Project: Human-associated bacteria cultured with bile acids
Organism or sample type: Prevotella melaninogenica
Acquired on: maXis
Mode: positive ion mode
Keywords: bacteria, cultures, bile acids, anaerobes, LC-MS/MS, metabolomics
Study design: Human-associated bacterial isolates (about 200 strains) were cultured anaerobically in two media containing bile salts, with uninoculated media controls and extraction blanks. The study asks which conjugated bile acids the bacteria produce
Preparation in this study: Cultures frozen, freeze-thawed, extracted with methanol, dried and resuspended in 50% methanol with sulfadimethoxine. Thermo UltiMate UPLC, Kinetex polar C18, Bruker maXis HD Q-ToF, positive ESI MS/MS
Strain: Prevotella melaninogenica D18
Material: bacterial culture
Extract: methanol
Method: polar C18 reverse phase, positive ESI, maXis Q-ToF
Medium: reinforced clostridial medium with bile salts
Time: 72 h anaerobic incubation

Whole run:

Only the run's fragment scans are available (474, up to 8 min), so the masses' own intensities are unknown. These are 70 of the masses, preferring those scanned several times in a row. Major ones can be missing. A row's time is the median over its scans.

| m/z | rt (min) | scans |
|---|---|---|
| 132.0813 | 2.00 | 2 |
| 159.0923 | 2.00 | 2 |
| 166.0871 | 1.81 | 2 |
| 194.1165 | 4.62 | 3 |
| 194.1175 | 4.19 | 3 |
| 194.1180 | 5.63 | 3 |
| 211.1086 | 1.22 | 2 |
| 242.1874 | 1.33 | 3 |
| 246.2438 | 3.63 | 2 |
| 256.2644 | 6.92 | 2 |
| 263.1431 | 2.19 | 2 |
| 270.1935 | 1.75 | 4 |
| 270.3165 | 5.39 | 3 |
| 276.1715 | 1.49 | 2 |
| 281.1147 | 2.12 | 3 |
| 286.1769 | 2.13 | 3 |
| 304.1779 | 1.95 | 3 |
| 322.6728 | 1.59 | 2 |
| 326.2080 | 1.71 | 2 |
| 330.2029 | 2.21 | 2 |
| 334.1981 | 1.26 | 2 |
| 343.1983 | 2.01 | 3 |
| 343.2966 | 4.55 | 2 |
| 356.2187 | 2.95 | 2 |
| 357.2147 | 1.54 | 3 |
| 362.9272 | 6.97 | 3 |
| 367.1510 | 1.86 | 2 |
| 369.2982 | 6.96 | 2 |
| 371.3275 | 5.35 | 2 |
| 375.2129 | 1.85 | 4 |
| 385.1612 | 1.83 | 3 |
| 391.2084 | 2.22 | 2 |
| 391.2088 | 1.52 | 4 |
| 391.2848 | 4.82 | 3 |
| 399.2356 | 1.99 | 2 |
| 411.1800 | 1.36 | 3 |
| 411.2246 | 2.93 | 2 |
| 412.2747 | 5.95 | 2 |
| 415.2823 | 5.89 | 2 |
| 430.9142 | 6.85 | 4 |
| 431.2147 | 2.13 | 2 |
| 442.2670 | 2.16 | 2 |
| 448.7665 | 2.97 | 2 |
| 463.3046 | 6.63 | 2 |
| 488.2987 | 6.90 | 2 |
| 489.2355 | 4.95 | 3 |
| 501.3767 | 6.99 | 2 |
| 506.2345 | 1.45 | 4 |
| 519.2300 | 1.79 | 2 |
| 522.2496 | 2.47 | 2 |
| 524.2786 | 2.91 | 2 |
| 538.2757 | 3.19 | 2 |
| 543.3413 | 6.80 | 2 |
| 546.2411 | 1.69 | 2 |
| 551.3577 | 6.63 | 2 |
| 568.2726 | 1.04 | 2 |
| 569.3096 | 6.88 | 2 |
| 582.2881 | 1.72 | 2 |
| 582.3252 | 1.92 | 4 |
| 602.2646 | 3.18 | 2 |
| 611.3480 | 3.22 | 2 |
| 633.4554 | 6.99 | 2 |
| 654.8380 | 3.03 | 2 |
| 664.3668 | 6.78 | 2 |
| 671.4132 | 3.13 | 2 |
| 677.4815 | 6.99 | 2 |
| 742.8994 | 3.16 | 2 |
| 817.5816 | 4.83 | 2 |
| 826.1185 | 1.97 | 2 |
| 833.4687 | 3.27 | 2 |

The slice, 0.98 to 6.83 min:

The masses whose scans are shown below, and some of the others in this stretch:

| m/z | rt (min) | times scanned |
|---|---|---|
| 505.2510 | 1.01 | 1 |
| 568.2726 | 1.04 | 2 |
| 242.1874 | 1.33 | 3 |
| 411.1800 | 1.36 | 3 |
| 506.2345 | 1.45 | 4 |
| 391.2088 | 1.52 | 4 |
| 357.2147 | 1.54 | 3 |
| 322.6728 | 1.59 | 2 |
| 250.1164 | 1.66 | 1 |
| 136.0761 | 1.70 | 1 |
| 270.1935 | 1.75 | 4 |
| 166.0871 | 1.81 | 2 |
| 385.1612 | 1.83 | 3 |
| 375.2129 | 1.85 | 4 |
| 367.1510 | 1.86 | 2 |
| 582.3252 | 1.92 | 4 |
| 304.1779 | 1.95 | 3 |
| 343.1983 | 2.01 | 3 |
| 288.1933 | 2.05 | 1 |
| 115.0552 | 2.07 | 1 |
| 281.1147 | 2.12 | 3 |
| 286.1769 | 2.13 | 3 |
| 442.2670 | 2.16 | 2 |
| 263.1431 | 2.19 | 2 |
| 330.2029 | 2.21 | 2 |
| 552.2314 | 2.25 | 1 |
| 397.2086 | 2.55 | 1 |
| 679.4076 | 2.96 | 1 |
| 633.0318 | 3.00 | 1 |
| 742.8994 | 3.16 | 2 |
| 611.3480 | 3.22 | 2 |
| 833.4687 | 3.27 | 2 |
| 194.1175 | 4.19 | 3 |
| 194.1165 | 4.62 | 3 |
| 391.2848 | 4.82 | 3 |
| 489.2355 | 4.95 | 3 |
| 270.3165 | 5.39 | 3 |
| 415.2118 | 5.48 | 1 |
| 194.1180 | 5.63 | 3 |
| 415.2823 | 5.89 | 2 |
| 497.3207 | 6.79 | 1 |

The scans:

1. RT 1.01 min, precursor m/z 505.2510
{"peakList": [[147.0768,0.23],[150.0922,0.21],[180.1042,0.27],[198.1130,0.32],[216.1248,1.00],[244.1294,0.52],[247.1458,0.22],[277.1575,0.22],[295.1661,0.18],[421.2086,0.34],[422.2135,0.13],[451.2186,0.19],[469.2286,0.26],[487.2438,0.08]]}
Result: Ion C21H37N4O10+, likely [M+H]+ of C21H36N4O10; structure open. (p = 0.91).
Possible structures for C21H36N4O10 [M+H]+ (probability):
CC(C)C(NCC(=O)C(O)C(O)C(O)CO)C(=O)N1CCCC1C(=O)NC(CCC(N)=O)C(=O)O (in silico) (5%)
CC(C)C(NCC1(O)OCC(O)C(O)C1O)C(=O)N1CCCC1C(=O)NC(CCC(N)=O)C(=O)O (in silico) (5%)
not listed (90%)
Peak formulas, by exact mass:
147.0768 C5H11N2O3+
150.0922 C9H12NO+
198.1130 C10H16NO3+
216.1248 C13H16N2O+•
244.1294 C10H18N3O4+
295.1661 C15H23N2O4+
451.2186 C21H31N4O7+ loss of 3 H2O
469.2286 C21H33N4O8+ loss of 2 H2O

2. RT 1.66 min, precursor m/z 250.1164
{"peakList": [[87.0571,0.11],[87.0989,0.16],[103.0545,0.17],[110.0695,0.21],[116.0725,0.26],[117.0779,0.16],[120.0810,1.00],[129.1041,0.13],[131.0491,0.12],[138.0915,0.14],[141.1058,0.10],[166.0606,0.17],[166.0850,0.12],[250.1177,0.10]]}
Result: Ion C10H17N3NaO3+, likely [M+Na]+ of C10H17N3O3; structure open. This ion alone may not settle the call. (p = 0.91).
Peak formulas, by exact mass:
103.0545 C8H7+
110.0695 C3H9N3Na+
120.0810 C8H10N+
131.0491 C9H7O+
138.0915 C8H12NO+
166.0606 C7H8N3O2+
250.1177 C10H17N3NaO3+ precursor

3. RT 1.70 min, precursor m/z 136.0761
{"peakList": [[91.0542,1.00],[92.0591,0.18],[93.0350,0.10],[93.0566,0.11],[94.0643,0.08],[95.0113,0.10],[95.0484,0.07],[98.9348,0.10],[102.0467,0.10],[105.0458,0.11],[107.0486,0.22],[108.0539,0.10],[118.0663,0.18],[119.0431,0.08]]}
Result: Composition C8H10NO+; not identified further. (p = 1.00).
Peak formulas, by exact mass:
91.0542 C7H7+ loss of CH3NO
94.0643 C6H8N+ loss of C2H2O
95.0484 C6H7O+ loss of C2H3N
102.0467 C8H6+•
107.0486 C7H7O+ loss of CH3N

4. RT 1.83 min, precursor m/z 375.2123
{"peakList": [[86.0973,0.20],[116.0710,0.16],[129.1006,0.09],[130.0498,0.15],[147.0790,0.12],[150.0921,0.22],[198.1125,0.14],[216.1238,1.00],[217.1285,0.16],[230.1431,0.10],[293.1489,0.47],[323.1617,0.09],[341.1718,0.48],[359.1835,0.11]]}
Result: Ion C17H31N2O7+, likely [M+H]+ of C17H30N2O7; structure open. (p = 0.91).
Peak formulas, by exact mass:
86.0973 C5H12N+
116.0710 C5H10NO2+
130.0498 C5H8NO3+
150.0921 C9H12NO+
198.1125 C10H16NO3+
216.1238 C10H18NO4+
293.1489 C15H21N2O4+
323.1617 C16H23N2O5+
341.1718 C16H25N2O6+

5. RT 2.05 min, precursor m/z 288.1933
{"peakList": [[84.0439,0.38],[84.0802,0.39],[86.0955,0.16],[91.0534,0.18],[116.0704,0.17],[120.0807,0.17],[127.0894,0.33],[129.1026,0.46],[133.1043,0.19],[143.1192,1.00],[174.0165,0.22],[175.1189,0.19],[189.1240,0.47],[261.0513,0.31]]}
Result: Best ion formula, uncertain: C13H26N3O4+. This scan alone may not settle the call.

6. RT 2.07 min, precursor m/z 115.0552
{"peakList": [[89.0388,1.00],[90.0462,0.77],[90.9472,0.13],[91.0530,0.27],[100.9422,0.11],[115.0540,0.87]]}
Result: Best ion formula, uncertain: C9H7+. (p = 0.55).
Peak formulas, by exact mass:
89.0388 C7H5+ loss of C2H2
90.0462 C7H6+•
115.0540 C9H7+ precursor

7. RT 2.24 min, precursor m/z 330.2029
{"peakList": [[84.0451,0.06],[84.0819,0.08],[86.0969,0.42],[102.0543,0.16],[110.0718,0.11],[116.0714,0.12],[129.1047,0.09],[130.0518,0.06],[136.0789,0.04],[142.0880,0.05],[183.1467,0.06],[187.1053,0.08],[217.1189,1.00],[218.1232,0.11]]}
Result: Ion C15H28N3O5+, likely [M+H]+ of C15H27N3O5; structure open. (p = 0.98).
Peak formulas, by exact mass:
84.0451 C4H6NO+
86.0969 C5H12N+
102.0543 C4H8NO2+
110.0718 C5H8N3+
116.0714 C5H10NO2+
217.1189 C9H17N2O4+

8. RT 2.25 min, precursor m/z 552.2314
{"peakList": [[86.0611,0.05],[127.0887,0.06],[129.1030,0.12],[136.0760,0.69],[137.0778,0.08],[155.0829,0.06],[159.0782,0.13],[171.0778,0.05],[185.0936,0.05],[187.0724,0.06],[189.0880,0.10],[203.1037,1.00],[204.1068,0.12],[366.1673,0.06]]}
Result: [M+H]+ of C24H33N5O10; a weak lead is CC(NC(=O)C(N)CC(=O)O)C(=O)NC(Cc1ccc(O)cc1)C(=O)N1CCCC1C(=O)NC(CO)C(=O)O or something close to it. (p = 0.51).
Possible structures for C24H33N5O10 [M+H]+ (probability):
CC(NC(=O)C(N)CC(=O)O)C(=O)NC(Cc1ccc(O)cc1)C(=O)N1CCCC1C(=O)NC(CO)C(=O)O (7%)
NCC(=O)NC(CCC(=O)O)C(=O)NC(Cc1ccc(O)cc1)C(=O)N1CCCC1C(=O)NC(CO)C(=O)O (in silico) (3%)
not listed (90%)
Peak formulas, by exact mass:
129.1030 C6H13N2O+
136.0760 C8H10NO+
159.0782 C9H9N3+•
187.0724 C7H11N2O4+
189.0880 C7H13N2O4+
203.1037 C8H15N2O4+

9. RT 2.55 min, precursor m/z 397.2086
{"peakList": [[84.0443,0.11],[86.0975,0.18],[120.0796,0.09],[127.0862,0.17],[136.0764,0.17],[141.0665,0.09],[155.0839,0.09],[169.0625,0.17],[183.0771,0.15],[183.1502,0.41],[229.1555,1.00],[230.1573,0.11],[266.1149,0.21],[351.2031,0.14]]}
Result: Ion C18H29N4O6+, likely [M+H]+ of C18H28N4O6; structure open. (p = 0.93).
Possible structures for C18H28N4O6 [M+H]+ (probability):
CCC(C)C(NC(=O)C1CCCN1C(=O)CNC(=O)C1CCC(=O)N1)C(=O)O (in silico) (12%)
CC(C)CC(NC(=O)C1CCCN1C(=O)CNC(=O)C1CCC(=O)N1)C(=O)O (in silico) (6%)
not listed (82%)
Peak formulas, by exact mass:
84.0443 C4H6NO+
127.0862 C6H11N2O+
136.0764 C8H10NO+
141.0665 C6H9N2O2+
169.0625 C10H7N3+•
183.0771 C8H11N2O3+
183.1502 C10H19N2O+
229.1555 C11H21N2O3+
351.2031 C17H27N4O4+ loss of CH2O2

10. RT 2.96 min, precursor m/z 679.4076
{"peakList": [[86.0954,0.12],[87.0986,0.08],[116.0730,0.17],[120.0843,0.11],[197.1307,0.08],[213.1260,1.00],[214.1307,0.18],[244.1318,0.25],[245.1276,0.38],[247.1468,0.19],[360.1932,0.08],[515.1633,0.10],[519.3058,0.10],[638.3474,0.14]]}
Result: Fragments with one fitting formula: 86.0954 C5H12N+.

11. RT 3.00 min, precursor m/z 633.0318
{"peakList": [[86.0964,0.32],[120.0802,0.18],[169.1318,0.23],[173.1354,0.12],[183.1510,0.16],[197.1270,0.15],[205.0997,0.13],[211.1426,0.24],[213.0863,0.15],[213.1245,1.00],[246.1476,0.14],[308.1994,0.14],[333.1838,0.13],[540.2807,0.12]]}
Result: Fragments with one fitting formula: 120.0802 C8H10N+, 86.0964 C5H12N+.

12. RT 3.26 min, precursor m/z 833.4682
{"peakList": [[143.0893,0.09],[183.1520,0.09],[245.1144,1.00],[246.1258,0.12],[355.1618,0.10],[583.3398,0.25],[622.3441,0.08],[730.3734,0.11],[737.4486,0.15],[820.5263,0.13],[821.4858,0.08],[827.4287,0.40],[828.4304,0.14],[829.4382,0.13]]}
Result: Unknown.

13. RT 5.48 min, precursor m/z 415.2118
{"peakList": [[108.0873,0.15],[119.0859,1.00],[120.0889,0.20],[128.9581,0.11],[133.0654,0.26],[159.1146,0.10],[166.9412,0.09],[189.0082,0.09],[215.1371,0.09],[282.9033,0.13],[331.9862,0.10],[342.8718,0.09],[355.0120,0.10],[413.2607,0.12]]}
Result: Composition C24H31O6+; not identified further. (p = 0.98).
Peak formulas, by exact mass:
119.0859 C9H11+
133.0654 C9H9O+

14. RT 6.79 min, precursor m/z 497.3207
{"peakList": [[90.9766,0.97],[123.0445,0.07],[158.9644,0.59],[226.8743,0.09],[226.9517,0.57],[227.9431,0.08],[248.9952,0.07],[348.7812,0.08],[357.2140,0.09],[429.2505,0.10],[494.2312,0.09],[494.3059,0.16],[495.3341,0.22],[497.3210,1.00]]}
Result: Fragments with one fitting formula: 123.0445 C7H7O2+.

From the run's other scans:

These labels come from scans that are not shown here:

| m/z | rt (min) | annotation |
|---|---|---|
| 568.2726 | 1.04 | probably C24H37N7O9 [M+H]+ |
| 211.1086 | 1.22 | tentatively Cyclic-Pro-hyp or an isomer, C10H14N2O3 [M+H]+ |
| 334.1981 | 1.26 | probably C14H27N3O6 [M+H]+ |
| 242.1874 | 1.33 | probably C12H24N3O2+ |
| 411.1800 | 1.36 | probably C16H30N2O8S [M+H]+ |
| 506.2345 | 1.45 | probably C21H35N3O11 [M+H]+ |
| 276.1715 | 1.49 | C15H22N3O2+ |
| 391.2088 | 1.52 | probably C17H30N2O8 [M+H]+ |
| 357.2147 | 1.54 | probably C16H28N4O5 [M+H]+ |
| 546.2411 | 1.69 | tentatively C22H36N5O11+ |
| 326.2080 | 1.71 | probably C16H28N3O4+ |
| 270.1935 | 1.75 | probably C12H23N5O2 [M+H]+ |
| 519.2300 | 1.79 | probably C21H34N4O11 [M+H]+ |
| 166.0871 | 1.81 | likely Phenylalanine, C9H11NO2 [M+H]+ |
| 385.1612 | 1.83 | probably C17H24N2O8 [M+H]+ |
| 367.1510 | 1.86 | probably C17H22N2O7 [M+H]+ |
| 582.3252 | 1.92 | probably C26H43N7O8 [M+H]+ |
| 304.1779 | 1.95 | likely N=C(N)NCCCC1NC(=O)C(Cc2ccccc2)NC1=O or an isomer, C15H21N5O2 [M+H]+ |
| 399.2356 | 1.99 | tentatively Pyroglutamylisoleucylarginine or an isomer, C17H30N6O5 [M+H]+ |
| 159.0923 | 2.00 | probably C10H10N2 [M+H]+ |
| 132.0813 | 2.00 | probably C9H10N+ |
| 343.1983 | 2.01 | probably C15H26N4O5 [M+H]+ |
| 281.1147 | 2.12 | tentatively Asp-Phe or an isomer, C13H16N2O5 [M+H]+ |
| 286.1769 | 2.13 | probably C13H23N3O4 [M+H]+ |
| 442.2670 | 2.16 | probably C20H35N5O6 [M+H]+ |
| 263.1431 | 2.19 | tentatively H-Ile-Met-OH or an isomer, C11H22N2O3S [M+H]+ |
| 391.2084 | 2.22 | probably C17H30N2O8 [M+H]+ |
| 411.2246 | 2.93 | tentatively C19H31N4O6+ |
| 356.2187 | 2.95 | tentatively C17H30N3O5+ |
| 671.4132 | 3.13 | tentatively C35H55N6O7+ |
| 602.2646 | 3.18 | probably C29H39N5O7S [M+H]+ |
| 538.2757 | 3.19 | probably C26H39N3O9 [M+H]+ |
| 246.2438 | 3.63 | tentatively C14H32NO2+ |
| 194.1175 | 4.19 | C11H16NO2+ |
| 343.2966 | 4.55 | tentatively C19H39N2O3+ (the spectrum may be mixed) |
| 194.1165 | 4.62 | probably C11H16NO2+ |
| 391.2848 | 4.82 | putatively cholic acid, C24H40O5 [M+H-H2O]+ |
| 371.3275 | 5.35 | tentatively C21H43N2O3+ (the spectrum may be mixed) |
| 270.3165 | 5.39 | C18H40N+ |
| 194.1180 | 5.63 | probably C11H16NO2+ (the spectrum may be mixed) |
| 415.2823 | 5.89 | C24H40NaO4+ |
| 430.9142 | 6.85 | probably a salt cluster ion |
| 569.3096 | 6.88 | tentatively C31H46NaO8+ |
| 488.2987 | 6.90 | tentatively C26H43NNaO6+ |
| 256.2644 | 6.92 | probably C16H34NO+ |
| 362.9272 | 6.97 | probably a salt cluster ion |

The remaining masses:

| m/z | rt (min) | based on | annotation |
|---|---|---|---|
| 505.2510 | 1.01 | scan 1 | probably C21H36N4O10 [M+H]+ |
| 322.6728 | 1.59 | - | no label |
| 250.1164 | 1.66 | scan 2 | probably C10H17N3O3 [M+Na]+ |
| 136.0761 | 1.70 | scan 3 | C8H10NO+ |
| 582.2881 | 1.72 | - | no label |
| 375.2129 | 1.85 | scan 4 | probably C17H30N2O7 [M+H]+ |
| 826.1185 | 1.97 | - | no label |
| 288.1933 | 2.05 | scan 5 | tentatively C13H26N3O4+ |
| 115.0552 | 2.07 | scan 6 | tentatively C9H7+ |
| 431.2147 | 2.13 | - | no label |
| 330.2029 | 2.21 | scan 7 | probably C15H27N3O5 [M+H]+ |
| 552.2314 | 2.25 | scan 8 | tentatively CC(NC(=O)C(N)CC(=O)O)C(=O)NC(Cc1ccc(O)cc1)C(=O)N1CCCC1C(=O)NC(CO)C(=O)O or an isomer, C24H33N5O10 [M+H]+ |
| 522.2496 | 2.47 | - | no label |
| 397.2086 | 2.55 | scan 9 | probably C18H28N4O6 [M+H]+ |
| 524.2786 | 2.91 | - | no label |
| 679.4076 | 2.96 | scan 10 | no label |
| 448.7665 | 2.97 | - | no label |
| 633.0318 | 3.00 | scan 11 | no label |
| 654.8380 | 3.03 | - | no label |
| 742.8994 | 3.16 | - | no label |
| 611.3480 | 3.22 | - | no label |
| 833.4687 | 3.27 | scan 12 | no label |
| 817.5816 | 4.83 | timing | probably [2M+H]+ of the molecule that gives 391.2848 (putatively cholic acid) |
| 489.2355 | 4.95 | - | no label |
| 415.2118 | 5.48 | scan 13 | C24H31O6+ |
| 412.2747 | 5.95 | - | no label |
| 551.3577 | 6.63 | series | likely a PEG-type polymer or detergent, one of a series with steps of C2H4O |
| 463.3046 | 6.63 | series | likely a PEG-type polymer or detergent, one of a series with steps of C2H4O |
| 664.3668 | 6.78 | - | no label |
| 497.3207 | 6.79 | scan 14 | no label |
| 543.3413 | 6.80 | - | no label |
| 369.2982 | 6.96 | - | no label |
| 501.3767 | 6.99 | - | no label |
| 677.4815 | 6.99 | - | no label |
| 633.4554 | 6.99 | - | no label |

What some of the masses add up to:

- At 4.82 min, 2 masses probably come from one molecule, putatively cholic acid (C24H40O5): 391.2848 [M+H-H2O]+ and 817.5816 [2M+H]+.